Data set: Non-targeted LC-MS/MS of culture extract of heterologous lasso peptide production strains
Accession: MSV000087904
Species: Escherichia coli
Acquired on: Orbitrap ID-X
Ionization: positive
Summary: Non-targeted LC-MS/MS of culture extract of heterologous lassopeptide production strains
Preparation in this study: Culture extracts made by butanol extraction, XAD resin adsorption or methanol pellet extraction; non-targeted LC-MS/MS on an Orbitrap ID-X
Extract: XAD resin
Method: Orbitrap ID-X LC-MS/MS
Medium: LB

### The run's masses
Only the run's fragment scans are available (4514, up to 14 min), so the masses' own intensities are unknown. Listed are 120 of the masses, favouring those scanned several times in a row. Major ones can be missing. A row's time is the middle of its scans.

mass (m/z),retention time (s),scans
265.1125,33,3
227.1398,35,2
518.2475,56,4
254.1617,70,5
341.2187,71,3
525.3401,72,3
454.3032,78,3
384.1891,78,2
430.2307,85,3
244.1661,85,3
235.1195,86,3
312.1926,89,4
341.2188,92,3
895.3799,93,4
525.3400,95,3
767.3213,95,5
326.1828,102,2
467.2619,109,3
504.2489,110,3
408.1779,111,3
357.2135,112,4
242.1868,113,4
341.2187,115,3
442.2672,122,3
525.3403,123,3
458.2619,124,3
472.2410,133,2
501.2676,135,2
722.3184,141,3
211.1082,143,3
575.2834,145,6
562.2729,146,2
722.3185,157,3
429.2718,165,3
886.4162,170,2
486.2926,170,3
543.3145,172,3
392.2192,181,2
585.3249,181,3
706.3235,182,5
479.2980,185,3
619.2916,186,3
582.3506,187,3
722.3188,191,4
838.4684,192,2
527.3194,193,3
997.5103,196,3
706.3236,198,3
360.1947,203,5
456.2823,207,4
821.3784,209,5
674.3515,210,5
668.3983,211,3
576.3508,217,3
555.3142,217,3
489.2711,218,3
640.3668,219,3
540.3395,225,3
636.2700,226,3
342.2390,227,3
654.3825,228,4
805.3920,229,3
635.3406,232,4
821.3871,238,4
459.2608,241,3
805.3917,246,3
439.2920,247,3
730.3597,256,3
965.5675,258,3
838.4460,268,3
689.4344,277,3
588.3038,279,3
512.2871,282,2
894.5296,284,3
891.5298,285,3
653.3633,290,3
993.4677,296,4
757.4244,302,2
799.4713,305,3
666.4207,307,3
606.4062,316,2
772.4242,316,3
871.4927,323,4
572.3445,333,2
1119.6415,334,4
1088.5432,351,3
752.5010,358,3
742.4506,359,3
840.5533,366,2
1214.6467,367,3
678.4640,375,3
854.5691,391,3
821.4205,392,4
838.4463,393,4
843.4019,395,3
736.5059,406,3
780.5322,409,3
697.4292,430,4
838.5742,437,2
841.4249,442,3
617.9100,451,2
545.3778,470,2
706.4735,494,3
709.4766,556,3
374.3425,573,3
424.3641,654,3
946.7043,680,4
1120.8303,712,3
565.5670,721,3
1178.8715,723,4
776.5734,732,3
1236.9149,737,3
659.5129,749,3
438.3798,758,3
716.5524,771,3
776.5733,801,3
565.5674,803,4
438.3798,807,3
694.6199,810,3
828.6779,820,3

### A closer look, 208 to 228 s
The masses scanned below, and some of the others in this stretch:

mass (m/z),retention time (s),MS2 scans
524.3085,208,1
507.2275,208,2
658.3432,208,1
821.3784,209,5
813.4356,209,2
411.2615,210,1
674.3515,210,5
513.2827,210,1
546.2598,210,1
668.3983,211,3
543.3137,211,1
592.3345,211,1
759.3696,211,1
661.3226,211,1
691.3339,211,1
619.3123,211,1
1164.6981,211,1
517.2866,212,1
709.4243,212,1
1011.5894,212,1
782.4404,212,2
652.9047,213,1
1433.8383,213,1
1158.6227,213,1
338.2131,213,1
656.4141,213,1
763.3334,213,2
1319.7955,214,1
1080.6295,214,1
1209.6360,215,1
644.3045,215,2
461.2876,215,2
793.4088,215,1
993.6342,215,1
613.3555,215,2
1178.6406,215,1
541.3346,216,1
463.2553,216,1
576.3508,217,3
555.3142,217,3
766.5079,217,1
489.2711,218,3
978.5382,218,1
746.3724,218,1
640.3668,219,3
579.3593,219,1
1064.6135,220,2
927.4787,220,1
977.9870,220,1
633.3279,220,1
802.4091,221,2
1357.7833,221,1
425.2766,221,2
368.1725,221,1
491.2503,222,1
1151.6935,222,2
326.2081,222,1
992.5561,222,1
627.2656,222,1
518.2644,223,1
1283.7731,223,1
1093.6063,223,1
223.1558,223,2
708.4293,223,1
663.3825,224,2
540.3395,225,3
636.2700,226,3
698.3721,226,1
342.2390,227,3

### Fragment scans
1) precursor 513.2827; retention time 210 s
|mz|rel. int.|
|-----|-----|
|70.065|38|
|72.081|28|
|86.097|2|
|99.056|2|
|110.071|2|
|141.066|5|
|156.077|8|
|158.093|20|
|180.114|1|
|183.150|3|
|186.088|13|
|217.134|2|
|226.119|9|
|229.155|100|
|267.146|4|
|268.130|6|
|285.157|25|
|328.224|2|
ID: Ion formula probably C26H37N6O5+. Confidence 0.51.
Peak formulas, by exact mass:
  285.157 C12H21N4O4+
  268.130 C12H18N3O4+
  229.155 C11H21N2O3+
  226.119 C10H16N3O3+
  186.088 C7H12N3O3+
  158.093 C6H12N3O2+
  156.077 C6H10N3O2+
  141.066 C6H9N2O2+
  72.081 C4H10N+
  70.065 C4H8N+

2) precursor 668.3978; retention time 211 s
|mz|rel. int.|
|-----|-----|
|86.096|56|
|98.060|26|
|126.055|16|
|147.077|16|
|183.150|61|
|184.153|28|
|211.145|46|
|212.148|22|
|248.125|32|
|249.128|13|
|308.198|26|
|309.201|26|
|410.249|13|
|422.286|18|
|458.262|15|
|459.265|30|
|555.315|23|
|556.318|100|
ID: The ion is C31H54N7O9+. Confidence 1.00. Class: Polypeptides.
Peak formulas, by exact mass:
  555.315 C25H43N6O8+
  458.262 C20H36N5O7+
  410.249 C17H36N3O8+
  308.198 C16H26N3O3+
  211.145 C11H19N2O2+
  183.150 C10H19N2O+
  147.077 C5H11N2O3+
  126.055 C6H8NO2+
  98.060 C5H8NO+
  86.096 C5H12N+

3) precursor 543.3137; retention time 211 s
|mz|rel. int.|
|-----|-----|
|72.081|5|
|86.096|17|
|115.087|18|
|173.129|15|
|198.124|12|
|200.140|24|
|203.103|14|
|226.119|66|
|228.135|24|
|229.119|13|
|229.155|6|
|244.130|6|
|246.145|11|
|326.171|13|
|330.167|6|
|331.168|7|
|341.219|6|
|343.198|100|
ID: Ion formula probably C24H43N6O8+. Confidence 0.78.
Peak formulas, by exact mass:
  343.198 C15H27N4O5+
  330.167 C14H24N3O6+
  326.171 C15H24N3O5+
  246.145 C10H20N3O4+
  244.130 C10H18N3O4+
  229.155 C11H21N2O3+
  229.119 C10H17N2O4+
  228.135 C10H18N3O3+
  226.119 C10H16N3O3+
  203.103 C8H15N2O4+
  200.140 C9H18N3O2+
  198.124 C9H16N3O2+
  173.129 C8H17N2O2+
  115.087 C5H11N2O+
  86.096 C5H12N+
  72.081 C4H10N+
Candidates for C24H42N6O8 [M+H]+, with the chance of each:
  CC(C)CC(NC(=O)C1CCCN1C(=O)C(NC(=O)C(N)C(C)C)C(C)O)C(=O)NC(CC(N)=O)C(=O)O (5%)
  CCC(C)C(NC(=O)C1CCCN1C(=O)C(CC(N)=O)NC(=O)C(N)CC(C)C)C(=O)NC(CO)C(=O)O (4%)
  CC(C)CC(NC(=O)C1CCCN1C(=O)C(N)CCC(N)=O)C(=O)NC(CO)C(=O)NC(C(=O)O)C(C)C (3%)
  CCC(C)C(NC(=O)C1CCCN1C(=O)C(CC(C)C)NC(=O)C(N)CO)C(=O)NC(CC(N)=O)C(=O)O (in silico) (3%)
  none of these (85%)

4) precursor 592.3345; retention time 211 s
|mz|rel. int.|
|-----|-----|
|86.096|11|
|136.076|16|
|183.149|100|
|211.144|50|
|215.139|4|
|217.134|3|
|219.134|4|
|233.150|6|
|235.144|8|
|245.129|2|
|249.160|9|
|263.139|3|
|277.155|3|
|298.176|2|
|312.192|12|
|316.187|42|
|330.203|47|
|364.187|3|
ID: Likely formula C29H45N5O8 ([M+H]+, ion C29H46N5O8+). This scan alone may not settle the call. Confidence 0.88.
Peak formulas, by exact mass:
  330.203 C15H28N3O5+
  316.187 C14H26N3O5+
  312.192 C15H26N3O4+
  249.160 C14H21N2O2+
  235.144 C13H19N2O2+
  233.150 C10H21N2O4+
  215.139 C10H19N2O3+
  211.144 C11H19N2O2+
  183.149 C10H19N2O+
  136.076 C8H10NO+
  86.096 C5H12N+

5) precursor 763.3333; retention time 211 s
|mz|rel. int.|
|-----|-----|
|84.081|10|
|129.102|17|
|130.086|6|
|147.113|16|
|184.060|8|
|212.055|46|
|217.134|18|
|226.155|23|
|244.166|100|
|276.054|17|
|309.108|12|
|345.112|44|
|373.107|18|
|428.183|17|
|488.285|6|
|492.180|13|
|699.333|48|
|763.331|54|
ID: Ion formula probably C35H51N6O11S+. Confidence 0.67.
Peak formulas, by exact mass:
  763.331 C35H51N6O11S+ precursor
  699.333 C34H47N6O10+ loss of CH4OS
  492.180 C23H30N3O7S+
  309.108 C14H17N2O6+
  244.166 C11H22N3O3+
  226.155 C11H20N3O2+
  217.134 C13H17N2O+
  212.055 C9H10NO5+
  184.060 C8H10NO4+
  147.113 C6H15N2O2+
  130.086 C6H12NO2+
  129.102 C6H13N2O+
  84.081 C5H10N+

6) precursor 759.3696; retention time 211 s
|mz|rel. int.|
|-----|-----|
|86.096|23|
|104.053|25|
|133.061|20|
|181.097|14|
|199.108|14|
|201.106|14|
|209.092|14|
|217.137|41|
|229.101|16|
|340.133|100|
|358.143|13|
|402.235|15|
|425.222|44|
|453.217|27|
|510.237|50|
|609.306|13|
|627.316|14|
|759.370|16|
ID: Ion formula probably C32H55N8O11S+. Confidence 0.64.
Peak formulas, by exact mass:
  759.370 C32H55N8O11S+ precursor
  217.137 C10H21N2OS+
  133.061 C4H9N2O3+
  104.053 C4H10NS+
  86.096 C5H12N+
Candidates for C32H54N8O11S [M+H]+, with the chance of each:
  CSCCC(NC(=O)C1CCCN1C(=O)C(N)CCC(=O)O)C(=O)NC(CC(C)C)C(=O)NCC(=O)NC(C(=O)NC(CC(N)=O)C(=O)O)C(C)C (in silico) (16%)
  none of these (84%)

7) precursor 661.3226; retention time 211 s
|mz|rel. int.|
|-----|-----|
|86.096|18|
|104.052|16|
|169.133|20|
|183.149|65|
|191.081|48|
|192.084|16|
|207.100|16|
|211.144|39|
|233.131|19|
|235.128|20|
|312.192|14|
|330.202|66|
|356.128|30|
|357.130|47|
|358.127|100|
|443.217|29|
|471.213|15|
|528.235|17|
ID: By mass alone: 86.096 C5H12N+. No confident formula. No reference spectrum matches.

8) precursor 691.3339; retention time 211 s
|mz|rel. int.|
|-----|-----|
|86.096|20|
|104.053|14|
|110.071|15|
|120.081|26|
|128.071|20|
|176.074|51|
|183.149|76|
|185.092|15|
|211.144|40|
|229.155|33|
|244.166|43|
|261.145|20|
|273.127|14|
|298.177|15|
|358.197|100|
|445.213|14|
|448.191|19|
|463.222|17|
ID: By mass alone: 128.071 C6H10NO2+, 120.081 C8H10N+, 110.071 C5H8N3+, 86.096 C5H12N+. No confident formula. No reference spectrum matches.

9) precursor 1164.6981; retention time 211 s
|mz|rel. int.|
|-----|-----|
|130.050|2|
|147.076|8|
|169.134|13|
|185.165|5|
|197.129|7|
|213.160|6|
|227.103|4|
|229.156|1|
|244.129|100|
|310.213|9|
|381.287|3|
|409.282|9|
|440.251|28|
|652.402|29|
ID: By mass alone: 169.134 C9H17N2O+, 147.076 C5H11N2O3+. No confident formula. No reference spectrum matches.

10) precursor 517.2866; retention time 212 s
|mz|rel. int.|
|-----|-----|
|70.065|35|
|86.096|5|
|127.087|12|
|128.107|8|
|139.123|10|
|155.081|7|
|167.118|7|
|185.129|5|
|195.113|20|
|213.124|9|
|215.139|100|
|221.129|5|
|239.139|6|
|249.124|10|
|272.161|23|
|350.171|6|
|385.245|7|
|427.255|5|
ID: By mass alone: 167.118 C9H15N2O+, 155.081 C7H11N2O2+, 139.123 C8H15N2+, 128.107 C7H14NO+, 127.087 C6H11N2O+, 86.096 C5H12N+, 70.065 C4H8N+. No confident formula. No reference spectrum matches.

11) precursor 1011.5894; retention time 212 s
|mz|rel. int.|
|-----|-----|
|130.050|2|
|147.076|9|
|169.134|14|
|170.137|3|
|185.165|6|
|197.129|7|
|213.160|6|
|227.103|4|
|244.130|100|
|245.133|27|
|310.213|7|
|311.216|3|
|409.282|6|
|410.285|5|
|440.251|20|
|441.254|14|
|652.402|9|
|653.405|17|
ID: By mass alone: 169.134 C9H17N2O+, 147.076 C5H11N2O3+. No confident formula. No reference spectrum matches.

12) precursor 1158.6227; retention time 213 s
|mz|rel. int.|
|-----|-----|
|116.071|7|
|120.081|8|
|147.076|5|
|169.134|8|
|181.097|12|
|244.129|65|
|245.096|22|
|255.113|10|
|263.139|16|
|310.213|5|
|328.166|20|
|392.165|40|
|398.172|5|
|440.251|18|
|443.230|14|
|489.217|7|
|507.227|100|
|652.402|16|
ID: By mass alone: 169.134 C9H17N2O+, 147.076 C5H11N2O3+, 120.081 C8H10N+, 116.071 C5H10NO2+. No confident formula. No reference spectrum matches.

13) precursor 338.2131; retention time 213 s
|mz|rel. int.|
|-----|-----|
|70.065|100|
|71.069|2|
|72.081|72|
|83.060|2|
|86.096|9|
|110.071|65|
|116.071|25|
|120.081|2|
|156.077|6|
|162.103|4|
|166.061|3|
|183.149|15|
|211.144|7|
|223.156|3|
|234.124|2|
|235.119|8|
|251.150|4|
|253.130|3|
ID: By mass alone: 116.071 C5H10NO2+, 110.071 C5H8N3+, 86.096 C5H12N+, 72.081 C4H10N+, 70.065 C4H8N+. No confident formula. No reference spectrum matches.

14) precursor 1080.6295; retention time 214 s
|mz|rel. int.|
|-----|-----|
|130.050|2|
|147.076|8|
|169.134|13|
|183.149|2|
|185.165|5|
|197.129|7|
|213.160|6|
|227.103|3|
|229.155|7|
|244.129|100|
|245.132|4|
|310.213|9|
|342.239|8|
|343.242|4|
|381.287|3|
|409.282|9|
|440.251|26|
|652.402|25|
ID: By mass alone: 169.134 C9H17N2O+, 147.076 C5H11N2O3+. No confident formula. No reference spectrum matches.

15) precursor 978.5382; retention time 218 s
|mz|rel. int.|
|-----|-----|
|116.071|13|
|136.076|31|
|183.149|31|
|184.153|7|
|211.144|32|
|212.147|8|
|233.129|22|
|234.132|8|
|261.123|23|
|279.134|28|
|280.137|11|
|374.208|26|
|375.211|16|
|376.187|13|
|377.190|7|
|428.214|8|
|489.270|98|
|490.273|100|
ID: Ion formula probably C50H73N8O12+. The selected precursor is its M+1 isotope peak. Confidence 0.89.

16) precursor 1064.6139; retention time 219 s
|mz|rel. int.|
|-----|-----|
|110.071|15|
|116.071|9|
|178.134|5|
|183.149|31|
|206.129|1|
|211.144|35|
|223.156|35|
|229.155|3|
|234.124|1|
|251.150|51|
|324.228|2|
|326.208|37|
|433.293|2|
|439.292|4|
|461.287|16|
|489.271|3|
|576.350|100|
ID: By mass alone: 116.071 C5H10NO2+, 110.071 C5H8N3+. No confident formula. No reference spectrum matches.

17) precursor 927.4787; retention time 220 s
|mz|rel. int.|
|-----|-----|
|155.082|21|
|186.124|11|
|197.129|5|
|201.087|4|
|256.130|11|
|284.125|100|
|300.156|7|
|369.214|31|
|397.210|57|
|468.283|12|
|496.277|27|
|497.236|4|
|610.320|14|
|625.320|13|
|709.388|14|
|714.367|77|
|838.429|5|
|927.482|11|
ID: Ion formula probably C40H67N10O15+. Confidence 0.65.
Peak formulas, by exact mass:
  927.482 C40H67N10O15+ precursor
  838.429 C37H60N9O13+ loss of C3H7NO2
  201.087 C8H13N2O4+
  197.129 C10H17N2O2+
  186.124 C8H16N3O2+
  155.082 C7H11N2O2+

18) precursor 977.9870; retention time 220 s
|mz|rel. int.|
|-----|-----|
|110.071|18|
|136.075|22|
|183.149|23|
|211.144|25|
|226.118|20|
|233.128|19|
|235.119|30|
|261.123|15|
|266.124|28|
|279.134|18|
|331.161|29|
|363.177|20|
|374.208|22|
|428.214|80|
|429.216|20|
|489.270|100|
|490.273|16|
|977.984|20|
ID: By mass alone: 110.071 C5H8N3+. No confident formula. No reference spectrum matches.

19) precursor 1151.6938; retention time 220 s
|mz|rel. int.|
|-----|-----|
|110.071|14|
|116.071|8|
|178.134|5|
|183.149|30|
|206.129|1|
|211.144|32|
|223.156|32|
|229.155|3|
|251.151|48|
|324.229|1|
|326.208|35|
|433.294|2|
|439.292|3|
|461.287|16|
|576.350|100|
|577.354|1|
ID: The ion is C56H91N14O12+. Confidence 0.97. Class: Polypeptides.
Peak formulas, by exact mass:
  251.151 C12H19N4O2+
  223.156 C11H19N4O+
  211.144 C11H19N2O2+
  183.149 C10H19N2O+
  178.134 C10H16N3+
  116.071 C5H10NO2+
  110.071 C5H8N3+

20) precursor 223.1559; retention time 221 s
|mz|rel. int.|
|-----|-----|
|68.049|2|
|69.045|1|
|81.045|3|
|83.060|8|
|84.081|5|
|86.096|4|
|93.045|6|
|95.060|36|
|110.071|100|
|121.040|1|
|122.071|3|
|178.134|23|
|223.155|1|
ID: [M+H]+ of C11H18N4O; a weak lead is 2-amino-N-cyclopentyl-3-(1H-imidazol-5-yl)propanamide, NC(Cc1cnc[nH]1)C(=O)NC1CCCC1 or something close to it. Confidence 0.52. Class: Carboxylic acids and derivatives.
Peak formulas, by exact mass:
  223.155 C11H19N4O+ precursor
  178.134 C10H16N3+ loss of CH3NO
  110.071 C5H8N3+
  95.060 C5H7N2+
  93.045 C5H5N2+
  84.081 C5H10N+
  83.060 C4H7N2+
Candidates for C11H18N4O [M+H]+, with the chance of each:
  2-amino-N-cyclopentyl-3-(1H-imidazol-5-yl)propanamide, NC(Cc1cnc[nH]1)C(=O)NC1CCCC1 (12%)
  2-(cyclopentylamino)-3-(1H-imidazol-5-yl)propanamide, NC(=O)C(Cc1cnc[nH]1)NC1CCCC1 (11%)
  2-amino-3-(1H-imidazol-5-yl)-1-piperidin-1-ylpropan-1-one, NC(Cc1cnc[nH]1)C(=O)N1CCCCC1 (5%)
  none of these (72%)

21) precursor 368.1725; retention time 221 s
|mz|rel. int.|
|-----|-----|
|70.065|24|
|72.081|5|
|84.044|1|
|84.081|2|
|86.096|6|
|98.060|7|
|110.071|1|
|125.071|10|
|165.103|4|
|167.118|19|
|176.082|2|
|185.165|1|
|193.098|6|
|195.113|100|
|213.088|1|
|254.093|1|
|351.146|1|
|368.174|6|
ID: Ion formula probably C19H22N5O3+. Confidence 0.64.
Peak formulas, by exact mass:
  368.174 C19H22N5O3+ precursor
  195.113 C10H15N2O2+
  193.098 C10H13N2O2+
  167.118 C9H15N2O+
  125.071 C6H9N2O+
  98.060 C5H8NO+
  86.096 C5H12N+
  72.081 C4H10N+
  70.065 C4H8N+

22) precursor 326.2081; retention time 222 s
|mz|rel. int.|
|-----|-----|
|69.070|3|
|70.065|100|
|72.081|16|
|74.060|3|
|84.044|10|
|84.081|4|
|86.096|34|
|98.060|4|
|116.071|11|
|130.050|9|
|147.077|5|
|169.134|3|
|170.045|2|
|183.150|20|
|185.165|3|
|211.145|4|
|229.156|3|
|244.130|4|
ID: Likely formula C16H27N3O4 ([M+H]+, ion C16H28N3O4+). Confidence 0.95.
Peak formulas, by exact mass:
  244.130 C10H18N3O4+ loss of C6H10
  183.150 C10H19N2O+
  147.077 C5H11N2O3+
  130.050 C5H8NO3+
  116.071 C5H10NO2+
  98.060 C5H8NO+
  86.096 C5H12N+
  84.044 C4H6NO+
  72.081 C4H10N+
  70.065 C4H8N+
Candidates for C16H27N3O4 [M+H]+, with the chance of each:
  Pro-Ile-Pro, CCC(C)C(NC(=O)C1CCCN1)C(=O)N1CCCC1C(=O)O (15%)
  Ile-Pro-Pro, CCC(C)C(N)C(=O)N1CCCC1C(=O)N1CCCC1C(=O)O (8%)
  Pro-Leu-Pro, CC(C)CC(NC(=O)C1CCCN1)C(=O)N1CCCC1C(=O)O (7%)
  none of these (70%)

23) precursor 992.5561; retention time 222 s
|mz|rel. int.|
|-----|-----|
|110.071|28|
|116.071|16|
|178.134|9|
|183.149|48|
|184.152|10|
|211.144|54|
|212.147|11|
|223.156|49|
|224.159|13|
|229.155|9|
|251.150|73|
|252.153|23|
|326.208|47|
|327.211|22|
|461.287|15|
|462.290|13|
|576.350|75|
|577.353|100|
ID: By mass alone: 116.071 C5H10NO2+, 110.071 C5H8N3+. No confident formula. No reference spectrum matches.

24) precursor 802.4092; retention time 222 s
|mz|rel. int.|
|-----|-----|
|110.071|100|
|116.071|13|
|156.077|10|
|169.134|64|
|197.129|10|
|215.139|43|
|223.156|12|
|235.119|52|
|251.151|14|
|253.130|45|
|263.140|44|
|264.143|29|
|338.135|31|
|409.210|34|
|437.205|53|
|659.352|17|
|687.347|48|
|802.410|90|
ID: Likely formula C37H55N9O11 ([M+H]+, ion C37H56N9O11+). Confidence 0.85.
Peak formulas, by exact mass:
  802.410 C37H56N9O11+ precursor
  263.140 C14H19N2O3+
  253.130 C11H17N4O3+
  251.151 C12H19N4O2+
  235.119 C11H15N4O2+
  223.156 C11H19N4O+
  215.139 C10H19N2O3+
  197.129 C10H17N2O2+
  169.134 C9H17N2O+
  156.077 C6H10N3O2+
  116.071 C5H10NO2+
  110.071 C5H8N3+

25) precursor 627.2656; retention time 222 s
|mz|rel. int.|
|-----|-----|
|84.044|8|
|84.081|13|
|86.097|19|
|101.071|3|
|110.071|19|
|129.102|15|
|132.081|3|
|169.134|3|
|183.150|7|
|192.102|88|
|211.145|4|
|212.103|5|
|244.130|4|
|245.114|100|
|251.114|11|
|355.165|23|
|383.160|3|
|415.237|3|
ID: By mass alone: 129.102 C6H13N2O+, 110.071 C5H8N3+, 86.097 C5H12N+, 84.081 C5H10N+, 84.044 C4H6NO+. No confident formula. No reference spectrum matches.

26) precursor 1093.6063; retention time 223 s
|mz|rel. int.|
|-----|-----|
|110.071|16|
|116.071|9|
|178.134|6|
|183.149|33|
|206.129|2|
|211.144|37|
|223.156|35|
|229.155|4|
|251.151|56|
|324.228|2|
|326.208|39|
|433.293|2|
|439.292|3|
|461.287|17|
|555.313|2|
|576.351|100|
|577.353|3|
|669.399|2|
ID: By mass alone: 116.071 C5H10NO2+, 110.071 C5H8N3+. No confident formula. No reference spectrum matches.

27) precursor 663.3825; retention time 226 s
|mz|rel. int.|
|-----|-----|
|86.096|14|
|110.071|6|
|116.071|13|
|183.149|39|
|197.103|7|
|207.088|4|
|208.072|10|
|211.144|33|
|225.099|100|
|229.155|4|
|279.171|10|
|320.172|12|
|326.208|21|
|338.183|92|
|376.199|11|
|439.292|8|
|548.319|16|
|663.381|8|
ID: By mass alone: 116.071 C5H10NO2+, 110.071 C5H8N3+, 86.096 C5H12N+. No confident formula. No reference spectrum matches.

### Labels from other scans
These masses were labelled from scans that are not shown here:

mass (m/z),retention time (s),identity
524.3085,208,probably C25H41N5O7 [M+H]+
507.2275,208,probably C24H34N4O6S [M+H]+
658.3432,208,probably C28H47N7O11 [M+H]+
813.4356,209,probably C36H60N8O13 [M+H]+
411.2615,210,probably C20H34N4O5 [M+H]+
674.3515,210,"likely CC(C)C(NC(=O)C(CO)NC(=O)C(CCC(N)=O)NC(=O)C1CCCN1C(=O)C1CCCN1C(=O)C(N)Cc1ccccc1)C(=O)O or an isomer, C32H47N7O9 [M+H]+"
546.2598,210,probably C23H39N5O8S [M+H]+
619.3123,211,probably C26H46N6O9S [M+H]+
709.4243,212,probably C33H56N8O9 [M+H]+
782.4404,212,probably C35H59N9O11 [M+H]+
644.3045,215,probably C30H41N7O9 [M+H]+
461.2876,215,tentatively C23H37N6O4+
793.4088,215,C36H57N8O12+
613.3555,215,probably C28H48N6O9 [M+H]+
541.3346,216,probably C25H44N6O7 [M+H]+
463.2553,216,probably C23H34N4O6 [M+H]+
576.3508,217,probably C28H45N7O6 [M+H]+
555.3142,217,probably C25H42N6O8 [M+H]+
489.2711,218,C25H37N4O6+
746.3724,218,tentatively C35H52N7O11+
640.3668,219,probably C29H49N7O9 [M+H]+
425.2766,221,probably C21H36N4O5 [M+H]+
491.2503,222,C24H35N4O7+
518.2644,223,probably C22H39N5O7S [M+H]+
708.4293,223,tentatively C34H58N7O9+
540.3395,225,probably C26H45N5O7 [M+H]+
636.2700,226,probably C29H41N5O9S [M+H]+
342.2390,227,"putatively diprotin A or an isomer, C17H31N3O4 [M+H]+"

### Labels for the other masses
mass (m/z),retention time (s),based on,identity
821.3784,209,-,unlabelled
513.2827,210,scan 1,tentatively C26H37N6O5+
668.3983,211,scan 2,C31H54N7O9+
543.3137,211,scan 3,tentatively C24H43N6O8+
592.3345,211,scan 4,probably C29H45N5O8 [M+H]+
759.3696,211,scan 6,tentatively C32H55N8O11S+
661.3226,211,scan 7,unlabelled
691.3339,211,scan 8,unlabelled
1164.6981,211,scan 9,unlabelled
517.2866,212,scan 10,unlabelled
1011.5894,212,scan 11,unlabelled
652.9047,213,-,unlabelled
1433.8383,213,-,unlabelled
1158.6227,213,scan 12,unlabelled
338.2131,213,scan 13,unlabelled
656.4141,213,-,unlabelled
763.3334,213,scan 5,tentatively C35H51N6O11S+
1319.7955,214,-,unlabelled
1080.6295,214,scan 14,unlabelled
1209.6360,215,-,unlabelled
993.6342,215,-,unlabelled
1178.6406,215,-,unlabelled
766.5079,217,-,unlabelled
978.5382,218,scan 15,perhaps an isotope peak of C50H73N8O12+
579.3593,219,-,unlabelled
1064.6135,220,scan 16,unlabelled
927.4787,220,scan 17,tentatively C40H67N10O15+
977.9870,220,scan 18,unlabelled
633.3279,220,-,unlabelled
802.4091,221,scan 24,probably C37H55N9O11 [M+H]+
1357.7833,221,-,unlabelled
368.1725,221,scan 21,tentatively C19H22N5O3+
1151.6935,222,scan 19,C56H91N14O12+
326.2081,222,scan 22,probably C16H27N3O4 [M+H]+
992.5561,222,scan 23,unlabelled
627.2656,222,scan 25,unlabelled
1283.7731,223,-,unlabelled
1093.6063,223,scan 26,unlabelled
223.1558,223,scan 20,"tentatively 2-amino-N-cyclopentyl-3-(1H-imidazol-5-yl)propanamide or an isomer, C11H18N4O [M+H]+"
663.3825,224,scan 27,unlabelled
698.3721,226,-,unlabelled